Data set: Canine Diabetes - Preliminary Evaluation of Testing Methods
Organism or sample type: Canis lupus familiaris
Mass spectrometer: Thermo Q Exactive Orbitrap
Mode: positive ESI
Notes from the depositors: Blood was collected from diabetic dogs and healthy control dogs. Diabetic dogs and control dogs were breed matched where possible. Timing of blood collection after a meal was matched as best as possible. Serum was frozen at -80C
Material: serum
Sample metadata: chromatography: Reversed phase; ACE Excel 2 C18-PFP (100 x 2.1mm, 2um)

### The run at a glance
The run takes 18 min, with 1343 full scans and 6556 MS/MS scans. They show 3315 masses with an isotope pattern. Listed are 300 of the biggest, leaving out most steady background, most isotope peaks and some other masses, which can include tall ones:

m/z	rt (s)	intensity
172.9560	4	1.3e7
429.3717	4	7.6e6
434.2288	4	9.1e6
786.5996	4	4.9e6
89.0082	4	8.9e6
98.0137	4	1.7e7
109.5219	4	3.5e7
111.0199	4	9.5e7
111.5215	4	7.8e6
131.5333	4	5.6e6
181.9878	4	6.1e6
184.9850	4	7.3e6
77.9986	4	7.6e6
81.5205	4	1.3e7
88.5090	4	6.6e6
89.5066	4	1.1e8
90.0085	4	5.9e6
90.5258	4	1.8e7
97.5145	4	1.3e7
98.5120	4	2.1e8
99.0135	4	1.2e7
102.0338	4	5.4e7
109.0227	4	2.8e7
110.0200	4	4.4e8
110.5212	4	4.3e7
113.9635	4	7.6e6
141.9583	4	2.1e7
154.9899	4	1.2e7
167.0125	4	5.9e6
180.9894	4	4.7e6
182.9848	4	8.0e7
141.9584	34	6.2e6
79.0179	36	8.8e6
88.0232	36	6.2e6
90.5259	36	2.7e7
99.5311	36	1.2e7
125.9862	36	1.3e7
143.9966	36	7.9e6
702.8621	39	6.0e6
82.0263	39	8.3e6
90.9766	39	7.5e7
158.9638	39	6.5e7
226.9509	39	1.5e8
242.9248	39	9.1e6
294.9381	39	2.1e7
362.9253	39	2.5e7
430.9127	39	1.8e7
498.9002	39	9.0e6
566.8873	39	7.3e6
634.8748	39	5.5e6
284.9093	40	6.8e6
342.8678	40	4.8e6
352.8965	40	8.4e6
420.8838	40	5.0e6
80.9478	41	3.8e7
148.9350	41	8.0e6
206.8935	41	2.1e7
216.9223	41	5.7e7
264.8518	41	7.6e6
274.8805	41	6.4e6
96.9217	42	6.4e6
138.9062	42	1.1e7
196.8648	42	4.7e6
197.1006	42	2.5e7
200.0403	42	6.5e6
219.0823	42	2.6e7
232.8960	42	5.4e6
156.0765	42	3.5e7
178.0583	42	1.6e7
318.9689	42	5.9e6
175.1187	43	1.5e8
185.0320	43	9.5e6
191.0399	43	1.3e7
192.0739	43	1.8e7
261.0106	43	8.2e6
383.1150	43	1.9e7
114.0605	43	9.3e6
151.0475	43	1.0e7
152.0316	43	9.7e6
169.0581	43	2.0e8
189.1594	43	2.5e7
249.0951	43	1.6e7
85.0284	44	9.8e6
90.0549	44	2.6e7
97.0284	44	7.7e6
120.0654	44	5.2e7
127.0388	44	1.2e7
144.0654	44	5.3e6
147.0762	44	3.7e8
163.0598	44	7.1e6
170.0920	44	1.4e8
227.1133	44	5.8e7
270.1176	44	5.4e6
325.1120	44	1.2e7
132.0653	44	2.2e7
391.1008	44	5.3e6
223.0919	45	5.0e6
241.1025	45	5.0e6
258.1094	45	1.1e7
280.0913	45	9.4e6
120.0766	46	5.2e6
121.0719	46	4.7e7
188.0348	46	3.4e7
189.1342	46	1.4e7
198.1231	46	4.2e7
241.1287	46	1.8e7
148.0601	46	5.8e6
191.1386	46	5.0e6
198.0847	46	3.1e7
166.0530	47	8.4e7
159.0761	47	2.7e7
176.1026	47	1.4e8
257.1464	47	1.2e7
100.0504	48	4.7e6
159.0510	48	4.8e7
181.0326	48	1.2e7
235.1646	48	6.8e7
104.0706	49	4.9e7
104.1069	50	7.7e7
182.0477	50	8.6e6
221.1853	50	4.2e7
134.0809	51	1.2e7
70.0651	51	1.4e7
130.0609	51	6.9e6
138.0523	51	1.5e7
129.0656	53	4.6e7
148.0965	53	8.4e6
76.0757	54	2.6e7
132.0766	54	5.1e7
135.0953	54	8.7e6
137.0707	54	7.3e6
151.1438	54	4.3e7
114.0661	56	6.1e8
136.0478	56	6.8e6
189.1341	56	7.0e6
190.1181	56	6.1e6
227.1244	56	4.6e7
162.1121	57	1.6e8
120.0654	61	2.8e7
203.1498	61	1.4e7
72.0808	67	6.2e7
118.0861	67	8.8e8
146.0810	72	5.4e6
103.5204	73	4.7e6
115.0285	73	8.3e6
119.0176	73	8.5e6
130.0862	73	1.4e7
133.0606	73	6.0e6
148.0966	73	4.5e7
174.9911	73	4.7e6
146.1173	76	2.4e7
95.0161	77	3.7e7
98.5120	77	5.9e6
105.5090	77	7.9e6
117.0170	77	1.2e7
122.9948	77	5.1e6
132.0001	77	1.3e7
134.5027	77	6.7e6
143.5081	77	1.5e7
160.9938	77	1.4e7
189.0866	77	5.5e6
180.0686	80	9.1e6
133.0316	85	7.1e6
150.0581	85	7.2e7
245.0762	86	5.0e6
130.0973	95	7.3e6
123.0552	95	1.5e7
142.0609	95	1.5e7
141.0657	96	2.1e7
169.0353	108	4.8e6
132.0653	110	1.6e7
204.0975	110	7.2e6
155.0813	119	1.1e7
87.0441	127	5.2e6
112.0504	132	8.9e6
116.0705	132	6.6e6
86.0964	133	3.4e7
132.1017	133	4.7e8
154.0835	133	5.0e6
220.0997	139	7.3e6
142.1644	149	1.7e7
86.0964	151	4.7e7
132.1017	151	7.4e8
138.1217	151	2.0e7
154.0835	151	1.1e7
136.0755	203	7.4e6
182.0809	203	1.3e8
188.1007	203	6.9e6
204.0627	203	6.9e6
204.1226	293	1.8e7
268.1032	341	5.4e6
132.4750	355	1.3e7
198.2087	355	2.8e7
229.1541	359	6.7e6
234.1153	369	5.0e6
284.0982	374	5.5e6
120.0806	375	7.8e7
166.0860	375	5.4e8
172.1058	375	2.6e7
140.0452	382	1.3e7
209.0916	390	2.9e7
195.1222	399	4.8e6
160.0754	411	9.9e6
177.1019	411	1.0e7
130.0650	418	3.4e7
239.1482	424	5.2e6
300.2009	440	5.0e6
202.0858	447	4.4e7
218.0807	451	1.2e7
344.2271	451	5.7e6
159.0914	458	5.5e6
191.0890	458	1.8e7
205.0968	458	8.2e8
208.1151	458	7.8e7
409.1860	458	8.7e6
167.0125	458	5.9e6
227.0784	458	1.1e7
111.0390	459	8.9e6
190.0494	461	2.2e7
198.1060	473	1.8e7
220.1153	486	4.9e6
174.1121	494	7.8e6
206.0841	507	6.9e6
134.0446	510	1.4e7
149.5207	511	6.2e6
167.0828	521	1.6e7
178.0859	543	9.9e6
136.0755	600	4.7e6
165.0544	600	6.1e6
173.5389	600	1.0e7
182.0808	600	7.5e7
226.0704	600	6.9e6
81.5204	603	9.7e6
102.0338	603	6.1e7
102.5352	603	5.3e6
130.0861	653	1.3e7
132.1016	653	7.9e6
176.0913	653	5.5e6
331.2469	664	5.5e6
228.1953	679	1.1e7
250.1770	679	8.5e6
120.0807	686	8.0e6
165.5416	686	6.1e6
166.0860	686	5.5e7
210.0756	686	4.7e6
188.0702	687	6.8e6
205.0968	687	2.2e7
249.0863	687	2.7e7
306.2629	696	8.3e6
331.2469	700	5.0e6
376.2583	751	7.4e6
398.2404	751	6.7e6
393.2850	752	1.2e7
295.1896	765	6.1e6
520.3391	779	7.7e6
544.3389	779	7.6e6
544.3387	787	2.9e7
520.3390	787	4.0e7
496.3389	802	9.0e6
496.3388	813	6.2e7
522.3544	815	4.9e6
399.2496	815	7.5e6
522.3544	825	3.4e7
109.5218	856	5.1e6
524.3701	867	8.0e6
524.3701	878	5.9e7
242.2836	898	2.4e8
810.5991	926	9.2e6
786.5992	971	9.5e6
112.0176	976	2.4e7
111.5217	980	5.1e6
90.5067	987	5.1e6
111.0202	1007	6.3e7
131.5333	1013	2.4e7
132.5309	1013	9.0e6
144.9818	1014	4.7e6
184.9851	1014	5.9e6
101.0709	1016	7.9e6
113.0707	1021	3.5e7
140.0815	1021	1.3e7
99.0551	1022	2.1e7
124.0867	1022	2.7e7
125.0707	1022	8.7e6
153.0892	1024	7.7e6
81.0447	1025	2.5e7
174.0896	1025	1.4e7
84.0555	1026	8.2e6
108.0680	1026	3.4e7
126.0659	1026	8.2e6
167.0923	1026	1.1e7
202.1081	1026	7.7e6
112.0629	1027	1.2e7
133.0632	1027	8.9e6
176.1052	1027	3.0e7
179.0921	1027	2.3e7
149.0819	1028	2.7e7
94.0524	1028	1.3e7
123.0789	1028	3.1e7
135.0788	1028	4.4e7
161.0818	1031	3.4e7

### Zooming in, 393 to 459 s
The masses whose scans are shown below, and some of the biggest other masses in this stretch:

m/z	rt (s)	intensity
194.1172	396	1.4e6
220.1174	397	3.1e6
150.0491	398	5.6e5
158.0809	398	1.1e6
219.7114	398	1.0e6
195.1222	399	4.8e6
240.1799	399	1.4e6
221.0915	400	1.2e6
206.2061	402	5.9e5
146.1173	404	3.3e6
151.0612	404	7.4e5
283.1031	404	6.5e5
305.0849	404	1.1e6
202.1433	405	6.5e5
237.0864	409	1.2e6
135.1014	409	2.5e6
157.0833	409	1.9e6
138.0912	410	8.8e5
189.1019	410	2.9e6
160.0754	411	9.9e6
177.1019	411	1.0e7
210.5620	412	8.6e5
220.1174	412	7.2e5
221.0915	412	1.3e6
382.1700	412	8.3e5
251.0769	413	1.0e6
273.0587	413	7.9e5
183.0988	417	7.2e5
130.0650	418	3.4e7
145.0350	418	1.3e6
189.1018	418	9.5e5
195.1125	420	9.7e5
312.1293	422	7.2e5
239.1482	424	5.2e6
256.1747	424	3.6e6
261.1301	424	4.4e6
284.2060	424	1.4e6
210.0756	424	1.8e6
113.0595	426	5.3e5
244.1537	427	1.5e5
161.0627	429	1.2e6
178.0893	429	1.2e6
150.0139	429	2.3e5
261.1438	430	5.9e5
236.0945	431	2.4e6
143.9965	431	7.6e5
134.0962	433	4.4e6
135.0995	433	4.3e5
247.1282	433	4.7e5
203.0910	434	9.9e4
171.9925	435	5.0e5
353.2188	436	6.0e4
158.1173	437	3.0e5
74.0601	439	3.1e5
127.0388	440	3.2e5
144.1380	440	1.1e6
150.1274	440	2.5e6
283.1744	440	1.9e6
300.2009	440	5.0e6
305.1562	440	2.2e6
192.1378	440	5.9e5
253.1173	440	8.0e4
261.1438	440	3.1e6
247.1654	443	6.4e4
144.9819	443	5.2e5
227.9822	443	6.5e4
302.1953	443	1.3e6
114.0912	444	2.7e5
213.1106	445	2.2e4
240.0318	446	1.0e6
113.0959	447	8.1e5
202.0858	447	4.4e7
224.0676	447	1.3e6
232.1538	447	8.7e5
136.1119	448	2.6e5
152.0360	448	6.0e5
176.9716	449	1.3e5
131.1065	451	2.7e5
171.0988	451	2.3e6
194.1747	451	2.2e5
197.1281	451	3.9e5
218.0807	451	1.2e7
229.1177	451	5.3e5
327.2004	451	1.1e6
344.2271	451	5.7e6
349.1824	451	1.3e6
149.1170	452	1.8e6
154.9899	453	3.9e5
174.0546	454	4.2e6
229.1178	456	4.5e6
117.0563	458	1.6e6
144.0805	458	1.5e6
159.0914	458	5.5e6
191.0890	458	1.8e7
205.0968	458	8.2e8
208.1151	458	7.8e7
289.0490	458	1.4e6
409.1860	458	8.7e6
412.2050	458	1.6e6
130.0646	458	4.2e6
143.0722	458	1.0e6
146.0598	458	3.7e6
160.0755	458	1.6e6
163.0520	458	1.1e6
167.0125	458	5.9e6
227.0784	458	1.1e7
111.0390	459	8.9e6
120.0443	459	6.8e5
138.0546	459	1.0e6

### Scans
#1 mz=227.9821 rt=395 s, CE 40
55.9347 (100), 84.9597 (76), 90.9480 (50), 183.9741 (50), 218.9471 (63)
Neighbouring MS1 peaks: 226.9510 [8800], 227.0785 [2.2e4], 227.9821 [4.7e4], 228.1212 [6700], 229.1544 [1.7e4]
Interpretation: Likely inorganic or metal-containing ion.

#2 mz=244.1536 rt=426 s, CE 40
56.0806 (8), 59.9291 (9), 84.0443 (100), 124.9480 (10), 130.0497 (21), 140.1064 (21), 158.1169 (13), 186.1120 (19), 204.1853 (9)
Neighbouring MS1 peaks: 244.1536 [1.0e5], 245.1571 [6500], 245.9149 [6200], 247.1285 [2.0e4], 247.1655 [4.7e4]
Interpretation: Composition C12H22NO4+; not identified further.
Peak assignments:
84.0443 = C4H6NO+ (loss of C8H16O3)
130.0497 = C5H8NO3+ (loss of C7H14O)
140.1064 = C8H14NO+ (loss of C4H8O3)
158.1169 = C8H16NO2+ (loss of C4H6O2)
186.1120 = C9H16NO3+ (loss of C3H6O)

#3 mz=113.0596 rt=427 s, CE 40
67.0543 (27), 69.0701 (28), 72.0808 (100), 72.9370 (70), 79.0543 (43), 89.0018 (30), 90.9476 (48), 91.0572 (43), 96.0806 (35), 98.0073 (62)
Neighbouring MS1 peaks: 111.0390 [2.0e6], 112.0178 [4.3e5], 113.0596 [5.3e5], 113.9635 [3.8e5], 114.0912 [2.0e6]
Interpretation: Likely formula C6H8O2 ([M+H]+, ion C6H9O2+). Some main peaks are unassigned, so the spectrum may be mixed.

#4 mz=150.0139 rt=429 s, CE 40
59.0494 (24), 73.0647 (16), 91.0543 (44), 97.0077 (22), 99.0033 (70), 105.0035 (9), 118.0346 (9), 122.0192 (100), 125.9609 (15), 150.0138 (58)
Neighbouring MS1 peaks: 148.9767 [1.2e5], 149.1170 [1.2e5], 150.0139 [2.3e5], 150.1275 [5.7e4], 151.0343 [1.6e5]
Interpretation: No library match. No confident formula. Losses from the precursor: CO to 122.0192.

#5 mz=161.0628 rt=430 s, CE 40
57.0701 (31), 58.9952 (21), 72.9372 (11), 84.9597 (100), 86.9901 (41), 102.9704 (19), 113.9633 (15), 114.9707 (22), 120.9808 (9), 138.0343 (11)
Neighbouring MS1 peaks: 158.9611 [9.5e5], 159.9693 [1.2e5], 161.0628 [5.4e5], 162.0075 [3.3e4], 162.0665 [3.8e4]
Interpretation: Composition C7H13O2S+; not identified further. This ion alone may not settle the call. Some main peaks are unassigned, so the spectrum may be mixed.

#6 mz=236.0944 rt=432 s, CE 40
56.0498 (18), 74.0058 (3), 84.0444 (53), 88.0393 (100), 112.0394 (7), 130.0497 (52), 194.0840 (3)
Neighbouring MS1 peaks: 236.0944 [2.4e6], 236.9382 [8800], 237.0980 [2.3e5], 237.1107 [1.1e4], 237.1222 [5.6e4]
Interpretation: Likely formula C9H17NO4S ([M+H]+, ion C9H18NO4S+). Likely class: Carboxylic acids and derivatives.
Peak assignments:
56.0498 = C3H6N+ (loss of C6H12O4S)
84.0444 = C4H6NO+ (loss of C5H12O3S)
88.0393 = C3H6NO2+ (loss of C6H12O2S)
112.0394 = C5H6NO2+
130.0497 = C5H8NO3+ (loss of C4H10OS)

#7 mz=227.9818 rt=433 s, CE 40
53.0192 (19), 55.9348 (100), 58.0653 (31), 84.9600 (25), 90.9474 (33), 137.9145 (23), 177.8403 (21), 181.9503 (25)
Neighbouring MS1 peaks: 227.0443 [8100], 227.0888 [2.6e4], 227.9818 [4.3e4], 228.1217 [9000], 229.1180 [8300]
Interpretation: Likely inorganic or metal-containing ion.

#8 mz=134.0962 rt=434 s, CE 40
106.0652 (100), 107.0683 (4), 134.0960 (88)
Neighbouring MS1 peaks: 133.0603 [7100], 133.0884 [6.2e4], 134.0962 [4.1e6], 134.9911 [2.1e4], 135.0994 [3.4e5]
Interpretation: Composition C9H12N+; not identified further.
Structure candidates for C9H11N [M+H]+, most likely first:
1,2,3,4-Tetrahydroquinoline, c1ccc2c(c1)CCCN2: 0.29
none of these: 0.71
Peak assignments:
106.0652 = C7H8N+ (loss of C2H4)
134.0960 = C9H12N+ precursor

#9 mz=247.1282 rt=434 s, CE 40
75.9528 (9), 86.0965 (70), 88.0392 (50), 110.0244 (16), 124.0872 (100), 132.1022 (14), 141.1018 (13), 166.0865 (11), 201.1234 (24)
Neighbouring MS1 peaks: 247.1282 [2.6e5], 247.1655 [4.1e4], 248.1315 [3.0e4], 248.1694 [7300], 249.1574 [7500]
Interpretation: Likely formula C10H18N2O5 ([M+H]+, ion C10H19N2O5+).
Structure candidates for C10H18N2O5 [M+H]+, most likely first:
beta-Aspartylleucine, CC(C)CC(NC(=O)CC(N)C(=O)O)C(=O)O: 0.13
none of these: 0.87
Peak assignments:
86.0965 = C5H12N+ (loss of C5H7NO5)
88.0392 = C3H6NO2+ (loss of C7H13NO3)
110.0244 = C5H4NO2+
132.1022 = C6H14NO2+ (loss of C4H5NO3)
141.1018 = C7H13N2O+ (loss of C3H6O4)
166.0865 = C9H12NO2+
201.1234 = C9H17N2O3+ (loss of CH2O2)

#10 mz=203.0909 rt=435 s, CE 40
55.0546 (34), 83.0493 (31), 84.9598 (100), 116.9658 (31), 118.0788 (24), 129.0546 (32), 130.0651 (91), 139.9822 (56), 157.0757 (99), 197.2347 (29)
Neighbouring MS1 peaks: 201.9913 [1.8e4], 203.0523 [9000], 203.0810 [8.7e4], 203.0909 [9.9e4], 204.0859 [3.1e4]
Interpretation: Tentative composition C9H15O5+. This scan alone may not settle the call. Some main peaks are unassigned, so the spectrum may be mixed.

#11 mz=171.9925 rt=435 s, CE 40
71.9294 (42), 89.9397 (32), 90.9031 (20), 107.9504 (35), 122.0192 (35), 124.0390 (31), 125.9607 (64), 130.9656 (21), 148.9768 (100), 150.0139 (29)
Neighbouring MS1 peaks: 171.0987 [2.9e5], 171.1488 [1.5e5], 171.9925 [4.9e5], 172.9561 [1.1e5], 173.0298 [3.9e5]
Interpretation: Likely inorganic or metal-containing ion.

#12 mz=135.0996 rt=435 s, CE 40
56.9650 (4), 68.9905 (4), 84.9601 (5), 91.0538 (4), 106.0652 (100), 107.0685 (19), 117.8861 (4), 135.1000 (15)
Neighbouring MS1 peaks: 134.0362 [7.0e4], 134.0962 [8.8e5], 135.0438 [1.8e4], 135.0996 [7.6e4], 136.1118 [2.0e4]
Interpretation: Composition C9H12N+; not identified further. What was isolated is the M+1 isotope of that ion.

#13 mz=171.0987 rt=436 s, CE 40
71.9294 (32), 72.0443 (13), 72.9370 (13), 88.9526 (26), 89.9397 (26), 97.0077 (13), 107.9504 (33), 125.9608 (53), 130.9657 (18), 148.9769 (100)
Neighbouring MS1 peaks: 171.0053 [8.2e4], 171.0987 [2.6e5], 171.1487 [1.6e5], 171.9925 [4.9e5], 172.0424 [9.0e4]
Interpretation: Composition C7H16NaO3+; not identified further. This ion alone may not settle the call. Some main peaks are unassigned, so the spectrum may be mixed. The spectrum may be mixed.

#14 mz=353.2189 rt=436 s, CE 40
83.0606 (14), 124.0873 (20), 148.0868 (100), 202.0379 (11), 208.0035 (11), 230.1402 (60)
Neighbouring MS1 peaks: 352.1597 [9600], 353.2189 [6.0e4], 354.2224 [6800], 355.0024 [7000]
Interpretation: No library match. No confident formula.

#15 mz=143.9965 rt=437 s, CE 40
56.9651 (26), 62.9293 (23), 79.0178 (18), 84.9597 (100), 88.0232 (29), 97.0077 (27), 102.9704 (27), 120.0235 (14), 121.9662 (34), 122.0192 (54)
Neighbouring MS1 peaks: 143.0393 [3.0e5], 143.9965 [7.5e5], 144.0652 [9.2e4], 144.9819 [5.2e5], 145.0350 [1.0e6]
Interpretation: Likely inorganic or metal-containing ion. This scan alone may not settle the call.

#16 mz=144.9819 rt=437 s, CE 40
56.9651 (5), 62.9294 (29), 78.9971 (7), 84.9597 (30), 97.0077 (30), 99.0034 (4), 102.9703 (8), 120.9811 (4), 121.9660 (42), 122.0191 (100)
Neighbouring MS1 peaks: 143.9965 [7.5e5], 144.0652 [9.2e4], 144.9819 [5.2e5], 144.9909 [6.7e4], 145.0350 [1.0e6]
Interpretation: Likely inorganic or metal-containing ion. The spectrum may be mixed.

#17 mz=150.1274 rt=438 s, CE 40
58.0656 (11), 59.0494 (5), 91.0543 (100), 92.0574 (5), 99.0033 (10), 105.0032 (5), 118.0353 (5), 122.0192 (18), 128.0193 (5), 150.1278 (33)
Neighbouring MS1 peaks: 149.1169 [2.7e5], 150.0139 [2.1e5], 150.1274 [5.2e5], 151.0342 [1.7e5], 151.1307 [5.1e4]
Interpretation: Composition C10H16N+; not identified further. Likely class: Benzene and substituted derivatives.
Structure candidates, most likely first:
Benzyltrimethylammonium, C[N+](C)(C)Cc1ccccc1 as [M]+: 0.37
Methamphetamine, CNC(C)Cc1ccccc1 as [M+H]+: 0.06
none of these: 0.57
Peak assignments:
58.0656 = C3H8N+ (loss of C7H8)
91.0543 = C7H7+ (loss of C3H9N)
150.1278 = C10H16N+ precursor

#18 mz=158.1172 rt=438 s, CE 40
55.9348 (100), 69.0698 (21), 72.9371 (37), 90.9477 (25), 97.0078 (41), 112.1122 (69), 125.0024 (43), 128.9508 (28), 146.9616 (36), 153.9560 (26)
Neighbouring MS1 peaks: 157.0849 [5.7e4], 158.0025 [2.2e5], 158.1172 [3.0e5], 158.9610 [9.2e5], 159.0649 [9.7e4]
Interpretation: Likely formula C8H15NO2 ([M+H]+, ion C8H16NO2+). Some main peaks are unassigned, so the spectrum may be mixed.

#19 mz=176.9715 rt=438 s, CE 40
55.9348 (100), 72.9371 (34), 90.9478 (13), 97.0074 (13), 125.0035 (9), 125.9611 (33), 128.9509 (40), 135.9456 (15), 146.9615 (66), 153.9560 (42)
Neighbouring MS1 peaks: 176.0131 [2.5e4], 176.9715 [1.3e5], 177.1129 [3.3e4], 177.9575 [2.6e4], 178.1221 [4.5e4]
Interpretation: Likely inorganic or metal-containing ion.

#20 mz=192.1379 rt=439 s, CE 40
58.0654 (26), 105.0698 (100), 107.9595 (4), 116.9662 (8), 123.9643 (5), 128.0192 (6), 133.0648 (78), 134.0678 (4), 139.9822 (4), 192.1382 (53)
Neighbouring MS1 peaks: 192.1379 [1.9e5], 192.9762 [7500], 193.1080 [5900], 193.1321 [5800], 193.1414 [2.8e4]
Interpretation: Composition C12H18NO+; not identified further.
Peak assignments:
58.0654 = C3H8N+ (loss of C9H10O)
105.0698 = C8H9+ (loss of C4H9NO)
133.0648 = C9H9O+ (loss of C3H9N)
192.1382 = C12H18NO+ precursor

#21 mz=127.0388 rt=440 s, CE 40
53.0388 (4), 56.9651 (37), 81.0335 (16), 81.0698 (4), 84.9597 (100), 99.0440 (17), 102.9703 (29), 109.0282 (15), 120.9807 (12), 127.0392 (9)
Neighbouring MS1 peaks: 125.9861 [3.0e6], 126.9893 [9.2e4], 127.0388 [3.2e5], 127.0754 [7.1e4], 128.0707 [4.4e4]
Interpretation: Tentative composition C6H7O3+. Some main peaks are unassigned, so the spectrum may be mixed.

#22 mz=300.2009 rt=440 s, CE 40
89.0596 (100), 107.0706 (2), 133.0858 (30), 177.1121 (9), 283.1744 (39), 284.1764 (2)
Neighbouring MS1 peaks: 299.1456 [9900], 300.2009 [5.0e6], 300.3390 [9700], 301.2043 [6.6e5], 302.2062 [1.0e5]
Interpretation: C12H26O7, seen as [M+NH4]+; assigned to Hexaethylene glycol, OCCOCCOCCOCCOCCOCCO. Likely class: Organooxygen compounds.
Structure candidates for C12H26O7 [M+NH4]+, most likely first:
Hexaethylene glycol, OCCOCCOCCOCCOCCOCCO: 0.94
none of these: 0.06
Peak assignments:
89.0596 = C4H9O2+
133.0858 = C6H13O3+
283.1744 = C12H27O7+ (loss of NH3)

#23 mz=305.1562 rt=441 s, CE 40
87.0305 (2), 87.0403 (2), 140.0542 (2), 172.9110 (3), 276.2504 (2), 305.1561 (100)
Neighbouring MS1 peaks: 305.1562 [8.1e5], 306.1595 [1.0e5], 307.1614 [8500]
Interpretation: Elutes with scan 22, and together they fit one molecule, C12H26O7, as [M+NH4]+ there and [M+Na]+ here. So this ion is probably C12H26NaO7+.

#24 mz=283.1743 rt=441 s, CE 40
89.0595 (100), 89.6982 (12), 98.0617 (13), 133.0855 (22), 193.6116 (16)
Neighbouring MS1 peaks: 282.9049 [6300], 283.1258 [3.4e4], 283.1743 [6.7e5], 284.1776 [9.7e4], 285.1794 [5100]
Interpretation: Elutes with scan 22, and the two masses fit one molecule, C12H26O7, as [M+NH4]+ there and [M+H]+ here. Tentatively Hexaethylene glycol, OCCOCCOCCOCCOCCOCCO (C12H26O7, [M+H]+).
Structure candidates for C12H26O7 [M+H]+, most likely first:
Hexaethylene glycol, OCCOCCOCCOCCOCCOCCO: 0.63
none of these: 0.37
Peak assignments:
89.0595 = C4H9O2+ (loss of C8H18O5)
133.0855 = C6H13O3+ (loss of C6H14O4)

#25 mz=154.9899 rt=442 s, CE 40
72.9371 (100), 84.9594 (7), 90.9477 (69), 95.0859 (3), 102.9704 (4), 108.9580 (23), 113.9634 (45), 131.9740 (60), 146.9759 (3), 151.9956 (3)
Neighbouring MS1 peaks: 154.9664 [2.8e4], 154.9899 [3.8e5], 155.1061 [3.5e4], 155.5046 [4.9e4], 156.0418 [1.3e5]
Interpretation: Likely inorganic or metal-containing ion.

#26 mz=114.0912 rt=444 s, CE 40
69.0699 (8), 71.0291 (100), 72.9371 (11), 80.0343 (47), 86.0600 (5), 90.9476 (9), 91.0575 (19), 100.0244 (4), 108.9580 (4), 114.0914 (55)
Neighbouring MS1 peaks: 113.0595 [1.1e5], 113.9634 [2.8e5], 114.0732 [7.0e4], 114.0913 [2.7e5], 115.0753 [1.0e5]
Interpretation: Tentative composition C6H12NO+. Some main peaks are unassigned, so the spectrum may be mixed. The spectrum may be mixed.

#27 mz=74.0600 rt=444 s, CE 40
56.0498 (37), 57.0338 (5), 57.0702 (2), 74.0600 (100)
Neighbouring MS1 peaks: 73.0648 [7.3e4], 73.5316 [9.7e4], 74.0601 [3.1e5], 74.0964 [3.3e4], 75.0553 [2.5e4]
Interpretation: Tentatively Aminoacetone, CC(=O)CN (C3H7NO, [M+H]+).
Structure candidates for C3H7NO [M+H]+, most likely first:
Aminoacetone, CC(=O)CN: 0.52
none of these: 0.48
Peak assignments:
56.0498 = C3H6N+ (loss of H2O)
57.0338 = C3H5O+ (loss of NH3)
74.0600 = C3H8NO+ precursor

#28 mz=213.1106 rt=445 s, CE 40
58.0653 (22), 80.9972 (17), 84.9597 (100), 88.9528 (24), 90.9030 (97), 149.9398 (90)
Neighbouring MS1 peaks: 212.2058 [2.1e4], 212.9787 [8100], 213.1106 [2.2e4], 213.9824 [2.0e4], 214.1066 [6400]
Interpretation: Likely inorganic or metal-containing ion.

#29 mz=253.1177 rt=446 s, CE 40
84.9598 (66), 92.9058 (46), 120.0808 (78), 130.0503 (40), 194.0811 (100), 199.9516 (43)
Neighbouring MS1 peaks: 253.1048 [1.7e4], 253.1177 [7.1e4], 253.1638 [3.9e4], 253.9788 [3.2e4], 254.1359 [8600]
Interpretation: Tentative composition C12H17N2O4+.
Peak assignments:
120.0808 = C8H10N+ (loss of C4H7NO4)
130.0503 = C5H8NO3+ (loss of C7H9NO)
194.0811 = C10H12NO3+ (loss of C2H5NO)

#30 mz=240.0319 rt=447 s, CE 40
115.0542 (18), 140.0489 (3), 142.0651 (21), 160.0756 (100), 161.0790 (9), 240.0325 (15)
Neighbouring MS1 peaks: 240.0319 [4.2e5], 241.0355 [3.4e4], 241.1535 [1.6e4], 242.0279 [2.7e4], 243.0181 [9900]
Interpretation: Likely formula C10H9NO4S ([M+H]+, ion C10H10NO4S+).
Structure candidates for C10H9NO4S [M+H]+, most likely first:
Cc1cc(OS(=O)(=O)O)nc2ccccc12 (in silico): 0.09
quinolin-2-ylmethyl hydrogen sulfate, O=S(=O)(O)OCc1ccc2ccccc2n1 (in silico): 0.04
none of these: 0.87
Peak assignments:
115.0542 = C9H7+ (loss of CH3NO4S)
142.0651 = C10H8N+ (loss of H2O4S)
160.0756 = C10H10NO+ (loss of SO3)
240.0325 = C10H10NO4S+ precursor

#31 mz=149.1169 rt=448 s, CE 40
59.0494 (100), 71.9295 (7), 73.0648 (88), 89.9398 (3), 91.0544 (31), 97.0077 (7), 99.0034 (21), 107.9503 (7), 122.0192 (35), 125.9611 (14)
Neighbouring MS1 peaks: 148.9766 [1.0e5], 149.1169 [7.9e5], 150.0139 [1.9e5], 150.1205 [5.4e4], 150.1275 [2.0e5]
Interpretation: Likely formula C7H16O3 ([M+H]+, ion C7H17O3+). Likely class: Organooxygen compounds.
Peak assignments:
59.0494 = C3H7O+ (loss of C4H10O2)
73.0648 = C4H9O+ (loss of C3H8O2)

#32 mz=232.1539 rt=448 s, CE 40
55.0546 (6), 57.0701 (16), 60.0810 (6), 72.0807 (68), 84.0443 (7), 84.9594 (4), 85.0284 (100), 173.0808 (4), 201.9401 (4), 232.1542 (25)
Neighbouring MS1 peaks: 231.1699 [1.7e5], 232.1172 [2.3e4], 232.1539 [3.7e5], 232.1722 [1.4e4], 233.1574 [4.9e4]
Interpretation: Lipid: CAR 4:0 (C11H21NO4, [M+H]+). Branching and the place of the chain on the backbone are not determined.
Peak assignments:
55.0546 = C4H7+ (loss of C7H15NO4)
57.0701 = C4H9+ (loss of C7H13NO4)
60.0810 = C3H10N+ (loss of C8H12O4)
72.0807 = C4H10N+ (loss of C7H12O4)
84.0443 = C4H6NO+ (loss of C7H16O3)
85.0284 = C4H5O2+ (loss of C7H17NO2)
232.1542 = C11H22NO4+ precursor

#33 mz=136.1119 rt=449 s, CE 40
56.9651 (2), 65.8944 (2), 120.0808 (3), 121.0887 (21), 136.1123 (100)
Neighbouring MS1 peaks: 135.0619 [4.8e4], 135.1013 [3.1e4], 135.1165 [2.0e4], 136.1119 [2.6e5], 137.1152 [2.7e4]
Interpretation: Composition C9H14N+; not identified further.
Peak assignments:
120.0808 = C8H10N+ (loss of CH4)
121.0887 = C8H11N+•
136.1123 = C9H14N+ precursor

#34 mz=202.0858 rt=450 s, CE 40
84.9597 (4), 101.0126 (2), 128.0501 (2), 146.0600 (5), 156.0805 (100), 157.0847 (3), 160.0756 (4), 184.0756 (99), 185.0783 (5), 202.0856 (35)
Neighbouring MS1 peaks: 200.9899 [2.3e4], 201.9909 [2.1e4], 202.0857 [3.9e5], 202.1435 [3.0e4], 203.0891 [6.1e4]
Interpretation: Ion C12H12NO2+; neutral C12H11NO2, RDBE 8; structure open.
Peak assignments:
146.0600 = C9H8NO+ (loss of C3H4O)
156.0805 = C11H10N+ (loss of CH2O2)
184.0756 = C12H10NO+ (loss of H2O)
202.0856 = C12H12NO2+ precursor

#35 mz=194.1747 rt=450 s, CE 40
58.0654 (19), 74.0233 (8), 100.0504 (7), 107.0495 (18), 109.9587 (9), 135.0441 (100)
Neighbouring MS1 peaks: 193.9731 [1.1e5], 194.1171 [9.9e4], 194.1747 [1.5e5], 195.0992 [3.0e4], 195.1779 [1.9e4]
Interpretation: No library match. No confident formula. The spectrum may be mixed.

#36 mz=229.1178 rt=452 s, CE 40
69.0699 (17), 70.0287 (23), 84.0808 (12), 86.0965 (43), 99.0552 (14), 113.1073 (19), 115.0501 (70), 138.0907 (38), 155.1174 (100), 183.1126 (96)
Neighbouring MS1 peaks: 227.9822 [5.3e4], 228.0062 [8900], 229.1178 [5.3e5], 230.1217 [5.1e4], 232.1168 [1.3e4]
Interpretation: Likely formula C10H16N2O4 ([M+H]+, ion C10H17N2O4+). Likely class: Carboxylic acids and derivatives.
Peak assignments:
69.0699 = C5H9+ (loss of C5H8N2O4)
70.0287 = C3H4NO+ (loss of C7H13NO3)
84.0808 = C5H10N+ (loss of C5H7NO4)
86.0965 = C5H12N+ (loss of C5H5NO4)
99.0552 = C4H7N2O+ (loss of C6H10O3)
113.1073 = C6H13N2+ (loss of C4H4O4)
115.0501 = C4H7N2O2+ (loss of C6H10O2)
138.0907 = C8H12NO+ (loss of C2H5NO3)
155.1174 = C8H15N2O+ (loss of C2H2O3)
183.1126 = C9H15N2O2+ (loss of CH2O2)

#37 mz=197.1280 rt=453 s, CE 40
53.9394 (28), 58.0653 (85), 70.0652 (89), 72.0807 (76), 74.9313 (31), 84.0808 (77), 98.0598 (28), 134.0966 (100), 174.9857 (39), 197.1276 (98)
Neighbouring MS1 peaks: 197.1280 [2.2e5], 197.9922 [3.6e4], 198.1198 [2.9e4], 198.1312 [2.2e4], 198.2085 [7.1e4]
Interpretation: Composition C10H17N2O2+; not identified further.
Peak assignments:
58.0653 = C3H8N+ (loss of C7H9NO2)
70.0652 = C4H8N+ (loss of C6H9NO2)
72.0807 = C4H10N+ (loss of C6H7NO2)
84.0808 = C5H10N+ (loss of C5H7NO2)
98.0598 = C5H8NO+ (loss of C5H9NO)
134.0966 = C9H12N+ (loss of CH5NO2)
197.1276 = C10H17N2O2+ precursor

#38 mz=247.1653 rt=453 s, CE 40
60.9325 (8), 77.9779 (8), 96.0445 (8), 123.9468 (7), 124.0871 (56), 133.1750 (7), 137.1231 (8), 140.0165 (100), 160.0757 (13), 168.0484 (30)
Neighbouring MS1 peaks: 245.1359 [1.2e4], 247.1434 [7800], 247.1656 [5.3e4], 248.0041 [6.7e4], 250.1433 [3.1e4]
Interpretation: The ion at 124.0871 would be the monomer if this is a proton-bound dimer. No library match. No confident formula.

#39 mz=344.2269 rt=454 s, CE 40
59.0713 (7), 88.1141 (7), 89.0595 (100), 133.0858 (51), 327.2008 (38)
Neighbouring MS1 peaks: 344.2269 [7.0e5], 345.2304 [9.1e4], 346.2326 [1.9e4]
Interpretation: C14H30O8, seen as [M+NH4]+; assigned to heptaethylene glycol, OCCOCCOCCOCCOCCOCCOCCO. Likely class: Organooxygen compounds.
Structure candidates for C14H30O8 [M+NH4]+, most likely first:
heptaethylene glycol, OCCOCCOCCOCCOCCOCCOCCO: 0.94
none of these: 0.06
Peak assignments:
89.0595 = C4H9O2+
133.0858 = C6H13O3+
327.2008 = C14H31O8+ (loss of NH3)

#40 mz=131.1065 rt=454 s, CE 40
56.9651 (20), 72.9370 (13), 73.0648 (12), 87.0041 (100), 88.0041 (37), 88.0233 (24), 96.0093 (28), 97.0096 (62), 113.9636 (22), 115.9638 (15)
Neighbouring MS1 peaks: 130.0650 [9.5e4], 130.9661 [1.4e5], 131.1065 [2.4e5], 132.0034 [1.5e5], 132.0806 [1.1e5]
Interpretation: Tentative composition C7H15O2+. This ion alone may not settle the call. Some main peaks are unassigned, so the spectrum may be mixed. The spectrum may be mixed.

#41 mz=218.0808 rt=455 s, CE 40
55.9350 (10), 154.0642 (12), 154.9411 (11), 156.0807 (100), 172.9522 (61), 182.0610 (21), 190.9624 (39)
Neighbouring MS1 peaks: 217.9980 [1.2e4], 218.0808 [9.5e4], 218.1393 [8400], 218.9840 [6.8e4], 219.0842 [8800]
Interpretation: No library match. No confident formula. Losses from the precursor: 2 H2O to 182.0610, CH2O2 + H2O to 154.0642.

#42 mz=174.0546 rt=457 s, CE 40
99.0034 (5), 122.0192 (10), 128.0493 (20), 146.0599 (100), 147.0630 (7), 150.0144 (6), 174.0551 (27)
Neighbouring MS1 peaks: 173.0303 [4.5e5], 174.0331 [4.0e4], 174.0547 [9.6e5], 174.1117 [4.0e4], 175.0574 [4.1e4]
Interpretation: Likely formula C10H7NO2 ([M+H]+, ion C10H8NO2+).
Structure candidates for C10H7NO2 [M+H]+, most likely first:
2-quinolinecarboxylic acid, O=C(O)c1ccc2ccccc2n1: 0.46
none of these: 0.54
Peak assignments:
128.0493 = C9H6N+ (loss of CH2O2)
146.0599 = C9H8NO+ (loss of CO)
174.0551 = C10H8NO2+ precursor

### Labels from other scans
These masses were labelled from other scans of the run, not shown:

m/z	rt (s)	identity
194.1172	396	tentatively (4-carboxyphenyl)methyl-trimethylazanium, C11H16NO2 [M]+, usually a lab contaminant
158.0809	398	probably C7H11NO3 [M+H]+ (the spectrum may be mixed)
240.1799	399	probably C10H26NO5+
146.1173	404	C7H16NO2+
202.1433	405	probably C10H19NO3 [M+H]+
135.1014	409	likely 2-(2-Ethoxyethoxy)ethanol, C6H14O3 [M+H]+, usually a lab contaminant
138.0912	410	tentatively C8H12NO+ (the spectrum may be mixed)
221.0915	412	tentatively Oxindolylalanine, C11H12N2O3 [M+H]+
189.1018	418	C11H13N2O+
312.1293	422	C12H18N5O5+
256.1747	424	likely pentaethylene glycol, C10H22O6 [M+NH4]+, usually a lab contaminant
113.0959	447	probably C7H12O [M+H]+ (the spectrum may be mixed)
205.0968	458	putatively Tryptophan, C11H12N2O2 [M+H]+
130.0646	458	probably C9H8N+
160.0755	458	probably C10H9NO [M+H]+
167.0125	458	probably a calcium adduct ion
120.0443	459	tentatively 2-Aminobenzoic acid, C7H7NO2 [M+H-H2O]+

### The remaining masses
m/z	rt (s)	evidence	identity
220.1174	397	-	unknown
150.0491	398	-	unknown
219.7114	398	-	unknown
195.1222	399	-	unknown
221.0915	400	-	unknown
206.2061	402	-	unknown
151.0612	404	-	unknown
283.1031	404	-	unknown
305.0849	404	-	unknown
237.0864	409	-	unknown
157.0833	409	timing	probably [M+Na]+ of the molecule that gives 135.1014 (likely 2-(2-Ethoxyethoxy)ethanol), usually a lab contaminant
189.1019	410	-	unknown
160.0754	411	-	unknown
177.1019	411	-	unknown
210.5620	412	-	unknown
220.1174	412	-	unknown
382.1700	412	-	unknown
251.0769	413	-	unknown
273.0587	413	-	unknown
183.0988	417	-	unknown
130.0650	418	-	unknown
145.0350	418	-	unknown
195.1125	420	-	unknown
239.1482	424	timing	probably [M+H]+ of the molecule that gives 256.1747 (likely pentaethylene glycol), usually a lab contaminant
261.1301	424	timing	probably [M+Na]+ of the molecule that gives 256.1747 (likely pentaethylene glycol), usually a lab contaminant
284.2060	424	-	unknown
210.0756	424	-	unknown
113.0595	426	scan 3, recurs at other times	probably C6H8O2 [M+H]+ (the spectrum may be mixed) (perhaps background, or a peak's tail)
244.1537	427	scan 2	C12H22NO4+
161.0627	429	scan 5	probably C7H13O2S+ (the spectrum may be mixed)
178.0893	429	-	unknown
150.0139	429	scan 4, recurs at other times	unknown (perhaps background, or a peak's tail)
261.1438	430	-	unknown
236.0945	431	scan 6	probably C9H17NO4S [M+H]+
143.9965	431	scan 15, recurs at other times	probably an inorganic or metal-containing ion (perhaps background, or a peak's tail)
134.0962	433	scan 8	C9H12N+
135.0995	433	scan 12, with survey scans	probably an isotope peak of 134.0962
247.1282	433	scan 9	probably C10H18N2O5 [M+H]+
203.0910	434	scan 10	tentatively C9H15O5+ (the spectrum may be mixed)
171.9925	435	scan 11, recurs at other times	probably an inorganic or metal-containing ion (perhaps background, or a peak's tail)
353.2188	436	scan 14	unknown
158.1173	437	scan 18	probably C8H15NO2 [M+H]+ (the spectrum may be mixed)
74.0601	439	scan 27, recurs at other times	tentatively Aminoacetone, C3H7NO [M+H]+ (perhaps background, or a peak's tail)
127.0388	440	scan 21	tentatively C6H7O3+ (the spectrum may be mixed)
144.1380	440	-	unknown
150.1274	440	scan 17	C10H16N+
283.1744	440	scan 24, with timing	probably [M+H]+ of the molecule that gives 300.2009 (Hexaethylene glycol), usually a lab contaminant
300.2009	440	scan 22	Hexaethylene glycol, C12H26O7 [M+NH4]+, usually a lab contaminant
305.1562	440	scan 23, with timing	probably [M+Na]+ of the molecule that gives 300.2009 (Hexaethylene glycol), usually a lab contaminant
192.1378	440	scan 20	C12H18NO+
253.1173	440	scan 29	tentatively C12H17N2O4+
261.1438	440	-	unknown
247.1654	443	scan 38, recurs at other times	unknown (perhaps background, or a peak's tail)
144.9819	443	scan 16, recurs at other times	probably an inorganic or metal-containing ion (perhaps background, or a peak's tail)
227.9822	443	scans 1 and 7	probably an inorganic or metal-containing ion
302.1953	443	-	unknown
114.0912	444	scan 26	tentatively C6H12NO+ (the spectrum may be mixed)
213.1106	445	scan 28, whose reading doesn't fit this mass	unknown
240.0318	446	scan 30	probably C10H9NO4S [M+H]+
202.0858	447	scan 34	C12H12NO2+
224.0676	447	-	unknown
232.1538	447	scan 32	CAR 4:0, C11H21NO4 [M+H]+
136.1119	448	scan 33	C9H14N+
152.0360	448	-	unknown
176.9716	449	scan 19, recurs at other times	probably an inorganic or metal-containing ion (perhaps background, or a peak's tail)
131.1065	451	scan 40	tentatively C7H15O2+ (the spectrum may be mixed)
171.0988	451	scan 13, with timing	probably [M+Na]+ of the molecule that gives 149.1170 (C7H16O3)
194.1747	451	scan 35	unknown
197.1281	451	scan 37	C10H17N2O2+
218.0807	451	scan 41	unknown
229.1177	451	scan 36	probably C10H16N2O4 [M+H]+
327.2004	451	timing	probably [M+H]+ of the molecule that gives 344.2271 (heptaethylene glycol), usually a lab contaminant
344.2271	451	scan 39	heptaethylene glycol, C14H30O8 [M+NH4]+, usually a lab contaminant
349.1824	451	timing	probably [M+Na]+ of the molecule that gives 344.2271 (heptaethylene glycol), usually a lab contaminant
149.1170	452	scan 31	probably C7H16O3 [M+H]+
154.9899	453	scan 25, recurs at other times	probably an inorganic or metal-containing ion (perhaps background, or a peak's tail)
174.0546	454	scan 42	probably C10H7NO2 [M+H]+
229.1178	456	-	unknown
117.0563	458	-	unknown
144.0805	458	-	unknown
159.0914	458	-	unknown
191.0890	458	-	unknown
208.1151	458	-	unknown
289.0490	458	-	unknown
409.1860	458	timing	probably [2M+H]+ of the molecule that gives 205.0968 (putatively Tryptophan)
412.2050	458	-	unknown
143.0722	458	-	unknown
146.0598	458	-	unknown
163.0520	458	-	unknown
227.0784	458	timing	probably [M+Na]+ of the molecule that gives 205.0968 (putatively Tryptophan)
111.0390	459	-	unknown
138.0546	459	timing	probably [M+H]+ of the molecule that gives 120.0443 (tentatively 2-Aminobenzoic acid)

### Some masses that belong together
- At 409 s, 2 masses probably come from one molecule, likely 2-(2-Ethoxyethoxy)ethanol (C6H14O3), usually a lab contaminant: 135.1014 [M+H]+ and 157.0833 [M+Na]+.
- At 424 s, 3 masses probably come from one molecule, likely pentaethylene glycol (C10H22O6), usually a lab contaminant: 256.1747 [M+NH4]+, 239.1482 [M+H]+ and 261.1301 [M+Na]+.
- At 440 s, 3 masses probably come from one molecule, Hexaethylene glycol (C12H26O7), usually a lab contaminant: 300.2009 [M+NH4]+, 283.1744 [M+H]+ and 305.1562 [M+Na]+.
- At 451 s, 3 masses probably come from one molecule, heptaethylene glycol (C14H30O8), usually a lab contaminant: 344.2271 [M+NH4]+, 327.2004 [M+H]+ and 349.1824 [M+Na]+.
- At 452 s, 2 masses probably come from one molecule, C7H16O3: 149.1170 [M+H]+ and 171.0988 [M+Na]+.
- At 458 s, 3 masses probably come from one molecule, putatively Tryptophan (C11H12N2O2): 205.0968 [M+H]+, 227.0784 [M+Na]+ and 409.1860 [2M+H]+.
- At 459 s, 2 masses probably come from one molecule, tentatively 2-Aminobenzoic acid (C7H7NO2): 120.0443 [M+H-H2O]+ and 138.0546 [M+H]+.